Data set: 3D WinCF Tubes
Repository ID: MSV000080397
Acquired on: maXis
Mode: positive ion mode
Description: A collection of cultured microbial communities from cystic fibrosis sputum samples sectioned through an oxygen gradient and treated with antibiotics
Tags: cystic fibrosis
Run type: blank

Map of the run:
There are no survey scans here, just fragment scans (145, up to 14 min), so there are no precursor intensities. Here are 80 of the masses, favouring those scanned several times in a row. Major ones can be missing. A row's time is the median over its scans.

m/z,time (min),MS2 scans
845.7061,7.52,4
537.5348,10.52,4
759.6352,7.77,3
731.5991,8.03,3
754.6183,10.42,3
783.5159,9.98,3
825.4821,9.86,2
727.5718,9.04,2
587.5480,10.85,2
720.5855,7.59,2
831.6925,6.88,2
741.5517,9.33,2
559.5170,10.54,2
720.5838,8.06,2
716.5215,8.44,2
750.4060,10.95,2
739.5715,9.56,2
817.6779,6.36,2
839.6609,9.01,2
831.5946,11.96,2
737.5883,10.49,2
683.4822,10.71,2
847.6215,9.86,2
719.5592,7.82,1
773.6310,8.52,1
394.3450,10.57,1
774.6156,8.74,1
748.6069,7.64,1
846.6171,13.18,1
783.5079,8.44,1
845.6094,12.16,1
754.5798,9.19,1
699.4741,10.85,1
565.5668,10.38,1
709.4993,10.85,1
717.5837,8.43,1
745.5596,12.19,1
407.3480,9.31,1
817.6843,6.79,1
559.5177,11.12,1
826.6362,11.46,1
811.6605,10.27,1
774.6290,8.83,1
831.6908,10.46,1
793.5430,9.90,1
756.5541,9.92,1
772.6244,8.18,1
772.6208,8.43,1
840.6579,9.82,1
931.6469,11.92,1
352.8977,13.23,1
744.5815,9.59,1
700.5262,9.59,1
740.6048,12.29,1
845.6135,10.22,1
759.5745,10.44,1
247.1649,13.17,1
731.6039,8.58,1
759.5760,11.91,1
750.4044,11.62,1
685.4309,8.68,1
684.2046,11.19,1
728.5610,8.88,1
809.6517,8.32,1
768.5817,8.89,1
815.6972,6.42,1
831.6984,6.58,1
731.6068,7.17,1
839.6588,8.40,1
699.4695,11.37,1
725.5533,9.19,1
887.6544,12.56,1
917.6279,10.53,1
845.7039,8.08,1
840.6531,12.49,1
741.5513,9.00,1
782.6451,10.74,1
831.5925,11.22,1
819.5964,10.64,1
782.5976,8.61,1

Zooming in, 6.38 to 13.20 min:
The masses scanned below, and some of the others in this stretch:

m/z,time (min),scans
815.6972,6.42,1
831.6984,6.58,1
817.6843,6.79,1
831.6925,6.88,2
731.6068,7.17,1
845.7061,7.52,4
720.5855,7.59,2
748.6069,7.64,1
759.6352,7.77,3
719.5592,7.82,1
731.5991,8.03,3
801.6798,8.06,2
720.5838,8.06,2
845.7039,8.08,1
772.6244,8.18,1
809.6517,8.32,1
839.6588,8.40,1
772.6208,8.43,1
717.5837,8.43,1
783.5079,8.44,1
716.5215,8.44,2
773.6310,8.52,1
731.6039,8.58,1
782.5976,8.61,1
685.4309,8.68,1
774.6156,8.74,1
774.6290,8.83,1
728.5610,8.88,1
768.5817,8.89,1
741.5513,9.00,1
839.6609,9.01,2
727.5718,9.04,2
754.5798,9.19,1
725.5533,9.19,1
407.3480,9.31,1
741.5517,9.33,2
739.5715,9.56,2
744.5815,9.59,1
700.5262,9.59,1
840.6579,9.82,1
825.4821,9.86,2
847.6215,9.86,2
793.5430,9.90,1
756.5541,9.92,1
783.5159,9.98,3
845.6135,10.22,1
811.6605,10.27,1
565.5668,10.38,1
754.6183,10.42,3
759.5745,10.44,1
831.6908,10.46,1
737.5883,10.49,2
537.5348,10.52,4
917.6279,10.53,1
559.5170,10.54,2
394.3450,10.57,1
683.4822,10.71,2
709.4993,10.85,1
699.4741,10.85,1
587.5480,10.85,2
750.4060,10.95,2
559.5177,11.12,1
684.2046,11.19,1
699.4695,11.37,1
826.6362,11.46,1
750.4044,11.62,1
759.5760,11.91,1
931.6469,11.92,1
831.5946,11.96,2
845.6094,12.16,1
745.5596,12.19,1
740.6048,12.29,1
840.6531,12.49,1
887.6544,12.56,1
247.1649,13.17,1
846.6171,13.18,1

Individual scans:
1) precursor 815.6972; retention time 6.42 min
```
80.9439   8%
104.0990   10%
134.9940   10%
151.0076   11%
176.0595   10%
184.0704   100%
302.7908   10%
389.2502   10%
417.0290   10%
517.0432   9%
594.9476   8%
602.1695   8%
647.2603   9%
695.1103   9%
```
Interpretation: Best ion formula, uncertain: C47H96N2O6P+.

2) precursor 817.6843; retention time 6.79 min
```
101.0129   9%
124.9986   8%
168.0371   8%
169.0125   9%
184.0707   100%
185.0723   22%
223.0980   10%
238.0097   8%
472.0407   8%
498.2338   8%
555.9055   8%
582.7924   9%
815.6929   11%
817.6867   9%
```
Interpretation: Best ion formula, uncertain: C46H94N2O7P+. A better scan would help confirm this.

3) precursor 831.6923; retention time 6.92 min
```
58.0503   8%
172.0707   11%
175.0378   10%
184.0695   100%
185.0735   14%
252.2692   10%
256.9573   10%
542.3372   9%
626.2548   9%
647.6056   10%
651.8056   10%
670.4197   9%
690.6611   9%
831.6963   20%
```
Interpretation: Best ion formula, uncertain: C47H96N2O7P+. A better scan would help confirm this.

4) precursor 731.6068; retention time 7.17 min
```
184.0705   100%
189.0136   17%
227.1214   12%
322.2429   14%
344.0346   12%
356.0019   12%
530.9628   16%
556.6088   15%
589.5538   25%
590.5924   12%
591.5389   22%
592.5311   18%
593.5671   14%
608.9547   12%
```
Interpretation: Best ion formula, uncertain: C41H84N2O6P+.

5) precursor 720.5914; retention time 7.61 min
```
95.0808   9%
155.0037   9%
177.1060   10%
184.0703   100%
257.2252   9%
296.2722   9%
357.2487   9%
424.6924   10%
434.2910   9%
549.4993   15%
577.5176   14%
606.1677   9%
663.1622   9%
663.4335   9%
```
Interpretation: Best ion formula, uncertain: C40H83NO7P+.

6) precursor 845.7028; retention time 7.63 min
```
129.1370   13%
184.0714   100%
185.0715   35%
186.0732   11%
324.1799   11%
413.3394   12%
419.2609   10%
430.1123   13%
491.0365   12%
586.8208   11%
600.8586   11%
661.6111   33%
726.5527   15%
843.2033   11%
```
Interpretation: Best ion formula, uncertain: C48H98N2O7P+. A better scan would help confirm this. (p = 0.67).
Peak formulas, by exact mass: m/z 129.1370 C7H17N2+

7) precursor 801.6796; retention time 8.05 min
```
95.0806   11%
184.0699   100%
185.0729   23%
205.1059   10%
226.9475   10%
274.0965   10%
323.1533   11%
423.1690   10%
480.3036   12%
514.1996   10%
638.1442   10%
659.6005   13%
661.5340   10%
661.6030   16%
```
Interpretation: Best ion formula, uncertain: C46H94N2O6P+.

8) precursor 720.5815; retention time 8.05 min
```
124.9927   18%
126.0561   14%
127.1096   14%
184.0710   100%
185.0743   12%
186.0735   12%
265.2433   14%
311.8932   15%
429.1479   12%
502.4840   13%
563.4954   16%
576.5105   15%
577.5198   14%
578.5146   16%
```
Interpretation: No confident match or formula.

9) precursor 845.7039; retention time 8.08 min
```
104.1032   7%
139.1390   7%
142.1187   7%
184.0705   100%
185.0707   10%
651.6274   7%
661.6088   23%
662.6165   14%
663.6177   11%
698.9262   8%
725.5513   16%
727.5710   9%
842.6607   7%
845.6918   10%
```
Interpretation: Best ion formula, uncertain: C48H98N2O7P+. A better scan would help confirm this.

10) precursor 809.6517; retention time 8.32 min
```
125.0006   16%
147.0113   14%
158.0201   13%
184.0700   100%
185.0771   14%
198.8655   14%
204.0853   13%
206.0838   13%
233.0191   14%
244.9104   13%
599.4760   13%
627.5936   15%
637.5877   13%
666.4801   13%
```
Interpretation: Best ion formula, uncertain: C47H90N2O6P+.

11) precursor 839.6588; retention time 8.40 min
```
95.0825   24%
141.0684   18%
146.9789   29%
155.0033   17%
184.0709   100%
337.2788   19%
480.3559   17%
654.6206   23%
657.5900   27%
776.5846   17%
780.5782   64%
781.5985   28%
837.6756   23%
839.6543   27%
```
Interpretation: A weak lead: PC O-40:5, C48H88NO7P, [M+NH4]+. A better scan would help confirm this. (p = 0.64)

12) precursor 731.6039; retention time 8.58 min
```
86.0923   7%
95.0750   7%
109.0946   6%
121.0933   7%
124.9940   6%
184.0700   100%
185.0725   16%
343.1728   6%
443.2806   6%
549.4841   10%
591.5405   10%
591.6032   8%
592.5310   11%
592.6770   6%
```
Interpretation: The ion is C41H84N2O6P+.

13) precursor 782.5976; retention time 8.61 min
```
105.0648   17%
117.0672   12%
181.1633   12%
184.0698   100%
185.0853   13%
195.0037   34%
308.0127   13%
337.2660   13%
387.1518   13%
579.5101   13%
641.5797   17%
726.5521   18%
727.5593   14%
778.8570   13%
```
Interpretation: Mass differences fit C2H8NO4P to 641.5797.

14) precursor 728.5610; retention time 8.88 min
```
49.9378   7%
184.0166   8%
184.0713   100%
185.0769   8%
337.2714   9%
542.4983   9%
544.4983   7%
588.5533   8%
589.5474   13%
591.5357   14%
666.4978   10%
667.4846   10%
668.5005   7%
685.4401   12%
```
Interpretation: A weak lead: PC 33:1, C41H80NO8P, [M+H-H2O]+. (p = 0.57).
Peak formulas, by exact mass: m/z 184.0166 C7H7NO3P+; m/z 337.2714 C21H37O3+; m/z 591.5357 C38H71O4+; m/z 668.5005 C38H71NO6P+ (loss of C3H8O)

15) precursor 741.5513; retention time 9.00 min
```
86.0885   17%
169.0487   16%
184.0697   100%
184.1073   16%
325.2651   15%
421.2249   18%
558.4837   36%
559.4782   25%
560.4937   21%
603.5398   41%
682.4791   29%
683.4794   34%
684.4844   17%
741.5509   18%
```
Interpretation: Best ion formula, uncertain: C39H79N2NaO7P+. A better scan would help confirm this. (p = 0.74).
Peak formulas, by exact mass: m/z 682.4791 C36H70NNaO7P+ (loss of C3H9N); m/z 741.5509 precursor

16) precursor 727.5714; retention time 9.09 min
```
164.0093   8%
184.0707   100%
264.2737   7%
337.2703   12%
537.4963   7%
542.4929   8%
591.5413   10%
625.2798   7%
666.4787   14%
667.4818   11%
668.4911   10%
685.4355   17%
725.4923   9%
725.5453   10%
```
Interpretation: Best ion formula, uncertain: C41H80N2O6P+.

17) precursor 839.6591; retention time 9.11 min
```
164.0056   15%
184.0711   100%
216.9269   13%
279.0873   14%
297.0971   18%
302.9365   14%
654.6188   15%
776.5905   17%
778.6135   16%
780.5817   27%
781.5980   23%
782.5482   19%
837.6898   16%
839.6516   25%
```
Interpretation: A weak lead: PC O-40:5, C48H88NO7P, [M+NH4]+. A better scan would help confirm this. (p = 0.69).
Peak formulas, by exact mass: m/z 654.6188 C44H80NO2+; m/z 776.5905 C46H83NO6P+; m/z 778.6135 C46H85NO6P+ (loss of C2H7NO); m/z 780.5817 C45H83NO7P+ (loss of C3H9N); m/z 839.6516 precursor

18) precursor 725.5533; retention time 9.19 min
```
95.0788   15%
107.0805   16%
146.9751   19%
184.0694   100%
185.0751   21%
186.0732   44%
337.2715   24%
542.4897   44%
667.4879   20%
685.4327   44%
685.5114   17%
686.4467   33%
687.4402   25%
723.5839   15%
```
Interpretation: Best ion formula, uncertain: C41H78N2O6P+. A better scan would help confirm this.

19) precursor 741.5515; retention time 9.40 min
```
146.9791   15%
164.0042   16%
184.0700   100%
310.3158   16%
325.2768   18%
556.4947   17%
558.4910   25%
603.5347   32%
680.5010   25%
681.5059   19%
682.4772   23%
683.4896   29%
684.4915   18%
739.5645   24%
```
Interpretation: Best ion formula, uncertain: C41H78N2O7P+. A better scan would help confirm this. (p = 0.61).
Peak formulas, by exact mass: m/z 680.5010 C39H71NO6P+ (loss of C2H7NO); m/z 682.4772 C38H69NO7P+ (loss of C3H9N); m/z 684.4915 C38H71NO7P+ (loss of C3H7N)

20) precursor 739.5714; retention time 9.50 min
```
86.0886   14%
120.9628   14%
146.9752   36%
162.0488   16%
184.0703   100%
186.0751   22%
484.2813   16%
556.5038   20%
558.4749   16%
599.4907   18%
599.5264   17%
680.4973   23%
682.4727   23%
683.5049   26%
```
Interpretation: Mass differences fit C4H8 to 683.5049, C3H9N to 680.4973.

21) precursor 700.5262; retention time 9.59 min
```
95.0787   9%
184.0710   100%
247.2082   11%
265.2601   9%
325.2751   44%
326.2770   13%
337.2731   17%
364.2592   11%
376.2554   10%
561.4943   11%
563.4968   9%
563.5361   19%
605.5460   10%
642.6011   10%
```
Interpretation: Best ion formula, uncertain: C39H75NO7P+. (p = 0.64). Class: Glycerophospholipids.
Peak formulas, by exact mass: m/z 337.2731 C21H37O3+; m/z 563.5361 C37H71O3+; m/z 605.5460 C39H73O4+ (loss of H2NO3P)

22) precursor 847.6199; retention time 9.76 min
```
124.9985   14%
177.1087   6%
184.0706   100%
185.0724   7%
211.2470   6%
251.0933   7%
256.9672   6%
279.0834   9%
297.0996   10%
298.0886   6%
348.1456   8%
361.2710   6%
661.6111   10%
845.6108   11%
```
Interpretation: Best ion formula, uncertain: C46H89NO10P+. What was isolated is the M+1 isotope of that ion.

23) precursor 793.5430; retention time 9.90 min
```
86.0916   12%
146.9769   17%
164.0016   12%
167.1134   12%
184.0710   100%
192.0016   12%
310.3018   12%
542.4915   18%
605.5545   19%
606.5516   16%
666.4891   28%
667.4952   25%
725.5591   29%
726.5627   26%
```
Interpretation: A weak lead: PC 36:7, C44H74NO8P, [M+NH4]+. A better scan would help confirm this. (p = 0.58).
Peak formulas, by exact mass: m/z 542.4915 C36H64NO2+

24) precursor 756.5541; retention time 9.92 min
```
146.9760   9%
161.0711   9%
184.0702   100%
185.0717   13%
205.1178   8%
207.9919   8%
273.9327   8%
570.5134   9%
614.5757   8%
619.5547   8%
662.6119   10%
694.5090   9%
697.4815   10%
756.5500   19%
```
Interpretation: Best ion formula, uncertain: C42H79NO8P+.

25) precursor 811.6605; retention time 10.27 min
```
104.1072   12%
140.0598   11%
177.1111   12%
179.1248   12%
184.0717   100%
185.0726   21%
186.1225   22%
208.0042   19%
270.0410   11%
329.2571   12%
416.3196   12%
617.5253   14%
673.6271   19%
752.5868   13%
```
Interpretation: Mass differences fit C3H9N to 752.5868.

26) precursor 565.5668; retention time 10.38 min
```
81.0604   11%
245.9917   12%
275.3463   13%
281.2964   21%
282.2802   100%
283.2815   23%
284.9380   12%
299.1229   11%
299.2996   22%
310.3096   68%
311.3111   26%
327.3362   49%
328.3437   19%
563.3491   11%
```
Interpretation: Best ion formula, uncertain: C36H73N2O2+. (p = 0.59).
Peak formulas, by exact mass: m/z 281.2964 C18H37N2+; m/z 282.2802 C18H36NO+; m/z 310.3096 C20H40NO+; m/z 327.3362 C20H43N2O+
Possible structures for C36H72N2O2 [M+H]+ (probability): N-[2-(hexadecanoylamino)ethyl]octadecanamide, CCCCCCCCCCCCCCCCCC(=O)NCCNC(=O)CCCCCCCCCCCCCCC, p=32%; N-[4-(hexadecanoylamino)butyl]hexadecanamide, CCCCCCCCCCCCCCCC(=O)NCCCCNC(=O)CCCCCCCCCCCCCCC, p=11%; other, p=57%

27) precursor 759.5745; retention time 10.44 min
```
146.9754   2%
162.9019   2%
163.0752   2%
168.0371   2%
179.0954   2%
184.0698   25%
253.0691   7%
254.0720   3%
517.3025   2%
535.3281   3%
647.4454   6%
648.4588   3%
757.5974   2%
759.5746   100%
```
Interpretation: Best ion formula, uncertain: C42H81NO8P+. What was isolated is the M+1 isotope of that ion.

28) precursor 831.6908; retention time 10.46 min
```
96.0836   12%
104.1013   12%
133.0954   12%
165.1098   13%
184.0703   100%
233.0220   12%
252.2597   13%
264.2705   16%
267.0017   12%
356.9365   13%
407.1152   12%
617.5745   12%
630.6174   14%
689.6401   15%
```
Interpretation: Best ion formula, uncertain: C47H96N2O7P+. A better scan would help confirm this.

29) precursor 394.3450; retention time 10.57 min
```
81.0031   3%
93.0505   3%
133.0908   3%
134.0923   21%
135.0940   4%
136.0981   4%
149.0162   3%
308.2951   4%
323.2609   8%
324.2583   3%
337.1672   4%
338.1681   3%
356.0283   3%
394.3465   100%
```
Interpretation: The ion is C28H44N+. A better scan would help confirm this.

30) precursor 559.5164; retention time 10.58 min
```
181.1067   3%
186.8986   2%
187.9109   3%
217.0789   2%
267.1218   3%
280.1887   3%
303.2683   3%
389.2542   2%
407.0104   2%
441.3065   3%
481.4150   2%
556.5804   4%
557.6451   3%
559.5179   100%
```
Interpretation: Best ion formula, uncertain: C34H68N2NaO2+. This ion alone may not settle the call.

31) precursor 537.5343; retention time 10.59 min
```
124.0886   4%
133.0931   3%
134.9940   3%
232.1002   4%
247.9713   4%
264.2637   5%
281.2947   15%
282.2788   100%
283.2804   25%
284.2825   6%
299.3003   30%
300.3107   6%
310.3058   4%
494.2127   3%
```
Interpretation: Best ion formula, uncertain: C34H69N2O2+. A better scan would help confirm this. (p = 0.73).
Peak formulas, by exact mass: m/z 281.2947 C18H37N2+; m/z 282.2788 C18H36NO+
Possible structures for C34H68N2O2 [M+H]+ (probability): N-[2-(hexadecanoylamino)ethyl]hexadecanamide, CCCCCCCCCCCCCCCC(=O)NCCNC(=O)CCCCCCCCCCCCCCC, p=24%; 2-hexyl-N-[2-(2-hexyldecanoylamino)ethyl]decanamide, CCCCCCCCC(CCCCCC)C(=O)NCCNC(=O)C(CCCCCC)CCCCCCCC, p=3%; other, p=73%

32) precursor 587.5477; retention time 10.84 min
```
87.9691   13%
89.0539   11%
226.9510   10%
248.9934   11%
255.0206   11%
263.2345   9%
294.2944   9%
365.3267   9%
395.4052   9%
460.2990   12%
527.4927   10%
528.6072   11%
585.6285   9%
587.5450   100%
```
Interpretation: Best ion formula, uncertain: C36H72N2NaO2+. This ion alone may not settle the call.

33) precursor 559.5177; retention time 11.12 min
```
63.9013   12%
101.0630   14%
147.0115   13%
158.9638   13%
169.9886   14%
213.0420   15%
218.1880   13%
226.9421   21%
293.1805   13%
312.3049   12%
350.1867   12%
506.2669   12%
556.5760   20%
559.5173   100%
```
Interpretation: Best ion formula, uncertain: C34H68N2NaO2+. This ion alone may not settle the call. Much of the strong signal is not assigned to this ion.

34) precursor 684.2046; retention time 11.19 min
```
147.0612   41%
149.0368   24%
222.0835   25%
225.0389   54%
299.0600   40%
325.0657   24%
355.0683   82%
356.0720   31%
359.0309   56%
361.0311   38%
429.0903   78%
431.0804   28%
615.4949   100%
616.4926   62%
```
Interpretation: Reads as siloxane background ion. A better scan would help confirm this. (p = 0.93)

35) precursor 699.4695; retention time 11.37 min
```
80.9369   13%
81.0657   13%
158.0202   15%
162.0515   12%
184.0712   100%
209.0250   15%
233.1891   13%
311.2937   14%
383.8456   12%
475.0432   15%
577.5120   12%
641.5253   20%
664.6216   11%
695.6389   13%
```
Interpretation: Best ion formula, uncertain: C37H68N2O8P+.
Peak formulas, by exact mass: m/z 158.0202 C2H9NO5P+; m/z 233.1891 C16H25O+; m/z 311.2937 C20H39O2+

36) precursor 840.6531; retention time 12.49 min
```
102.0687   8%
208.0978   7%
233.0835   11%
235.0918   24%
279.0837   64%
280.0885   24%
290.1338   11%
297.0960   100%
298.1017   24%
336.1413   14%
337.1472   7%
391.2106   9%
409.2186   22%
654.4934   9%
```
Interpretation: Ion C48H90NO10+, likely [M+NH4]+ of C48H86O10; structure open. A better scan would help confirm this. (p = 0.75).
Peak formulas, by exact mass: m/z 208.0978 C11H14NO3+; m/z 279.0837 C14H15O6+; m/z 297.0960 C14H17O7+; m/z 336.1413 C17H22NO6+; m/z 337.1472 C14H25O9+; m/z 391.2106 C22H31O6+; m/z 409.2186 C22H33O7+; m/z 654.4934 C37H68NO8+

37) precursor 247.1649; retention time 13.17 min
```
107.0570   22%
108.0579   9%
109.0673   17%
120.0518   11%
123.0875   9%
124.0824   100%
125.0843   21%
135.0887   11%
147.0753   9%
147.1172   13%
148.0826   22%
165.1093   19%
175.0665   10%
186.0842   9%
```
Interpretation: Best ion formula, uncertain: C12H19N6+. A better scan would help confirm this. Much of the strong signal is not assigned to this ion.

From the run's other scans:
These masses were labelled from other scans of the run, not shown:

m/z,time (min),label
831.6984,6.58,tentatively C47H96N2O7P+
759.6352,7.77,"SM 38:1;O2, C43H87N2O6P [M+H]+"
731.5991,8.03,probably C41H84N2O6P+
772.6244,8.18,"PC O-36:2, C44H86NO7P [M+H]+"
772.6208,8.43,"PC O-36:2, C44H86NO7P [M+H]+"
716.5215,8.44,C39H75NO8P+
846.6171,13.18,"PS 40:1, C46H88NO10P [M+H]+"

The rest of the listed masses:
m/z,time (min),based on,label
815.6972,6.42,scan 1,tentatively C47H96N2O6P+
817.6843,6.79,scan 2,tentatively C46H94N2O7P+
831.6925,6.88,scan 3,tentatively C47H96N2O7P+
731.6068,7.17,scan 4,tentatively C41H84N2O6P+
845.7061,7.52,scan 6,tentatively C48H98N2O7P+
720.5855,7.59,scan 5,tentatively C40H83NO7P+
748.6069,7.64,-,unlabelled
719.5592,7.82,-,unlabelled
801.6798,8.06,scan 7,tentatively C46H94N2O6P+
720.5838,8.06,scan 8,unlabelled
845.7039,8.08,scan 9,tentatively C48H98N2O7P+
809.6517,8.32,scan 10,tentatively C47H90N2O6P+
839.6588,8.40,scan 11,"tentatively PC O-40:5, C48H88NO7P [M+NH4]+"
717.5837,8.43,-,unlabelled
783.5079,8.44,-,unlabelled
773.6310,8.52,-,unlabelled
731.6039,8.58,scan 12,probably C41H84N2O6P+
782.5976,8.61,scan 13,unlabelled
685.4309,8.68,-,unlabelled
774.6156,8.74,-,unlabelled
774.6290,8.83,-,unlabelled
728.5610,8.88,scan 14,"tentatively PC 33:1, C41H80NO8P [M+H-H2O]+"
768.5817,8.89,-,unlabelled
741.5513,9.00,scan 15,tentatively C39H79N2NaO7P+
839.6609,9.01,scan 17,"tentatively PC O-40:5, C48H88NO7P [M+NH4]+"
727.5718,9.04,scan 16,tentatively C41H80N2O6P+
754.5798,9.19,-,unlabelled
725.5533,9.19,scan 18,tentatively C41H78N2O6P+
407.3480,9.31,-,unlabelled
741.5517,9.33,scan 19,tentatively C41H78N2O7P+
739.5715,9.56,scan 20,unlabelled
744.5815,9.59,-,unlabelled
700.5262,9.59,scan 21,tentatively C39H75NO7P+
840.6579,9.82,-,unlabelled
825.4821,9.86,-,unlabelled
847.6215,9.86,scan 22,perhaps an isotope peak of C46H89NO10P+
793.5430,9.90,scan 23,"tentatively PC 36:7, C44H74NO8P [M+NH4]+"
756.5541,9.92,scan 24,tentatively C42H79NO8P+
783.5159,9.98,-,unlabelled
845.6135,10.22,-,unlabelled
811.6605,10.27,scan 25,unlabelled
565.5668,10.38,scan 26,tentatively C36H73N2O2+
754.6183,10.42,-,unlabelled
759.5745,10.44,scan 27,perhaps an isotope peak of C42H81NO8P+
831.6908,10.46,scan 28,tentatively C47H96N2O7P+
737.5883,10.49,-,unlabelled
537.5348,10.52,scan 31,tentatively C34H69N2O2+
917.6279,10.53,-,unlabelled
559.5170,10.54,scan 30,tentatively C34H68N2NaO2+
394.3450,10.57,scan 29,probably C28H44N+
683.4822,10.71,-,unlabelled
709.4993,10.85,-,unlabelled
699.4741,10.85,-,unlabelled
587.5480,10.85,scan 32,tentatively C36H72N2NaO2+
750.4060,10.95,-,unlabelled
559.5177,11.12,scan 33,tentatively C34H68N2NaO2+ (the spectrum may be mixed)
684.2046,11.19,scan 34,probably a siloxane background ion
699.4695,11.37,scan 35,tentatively C37H68N2O8P+
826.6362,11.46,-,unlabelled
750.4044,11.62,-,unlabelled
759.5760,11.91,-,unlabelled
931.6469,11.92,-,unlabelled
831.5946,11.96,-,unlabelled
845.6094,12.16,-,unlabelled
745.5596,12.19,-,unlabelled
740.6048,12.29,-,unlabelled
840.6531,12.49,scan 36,probably C48H86O10 [M+NH4]+
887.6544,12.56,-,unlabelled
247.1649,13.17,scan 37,tentatively C12H19N6+ (the spectrum may be mixed)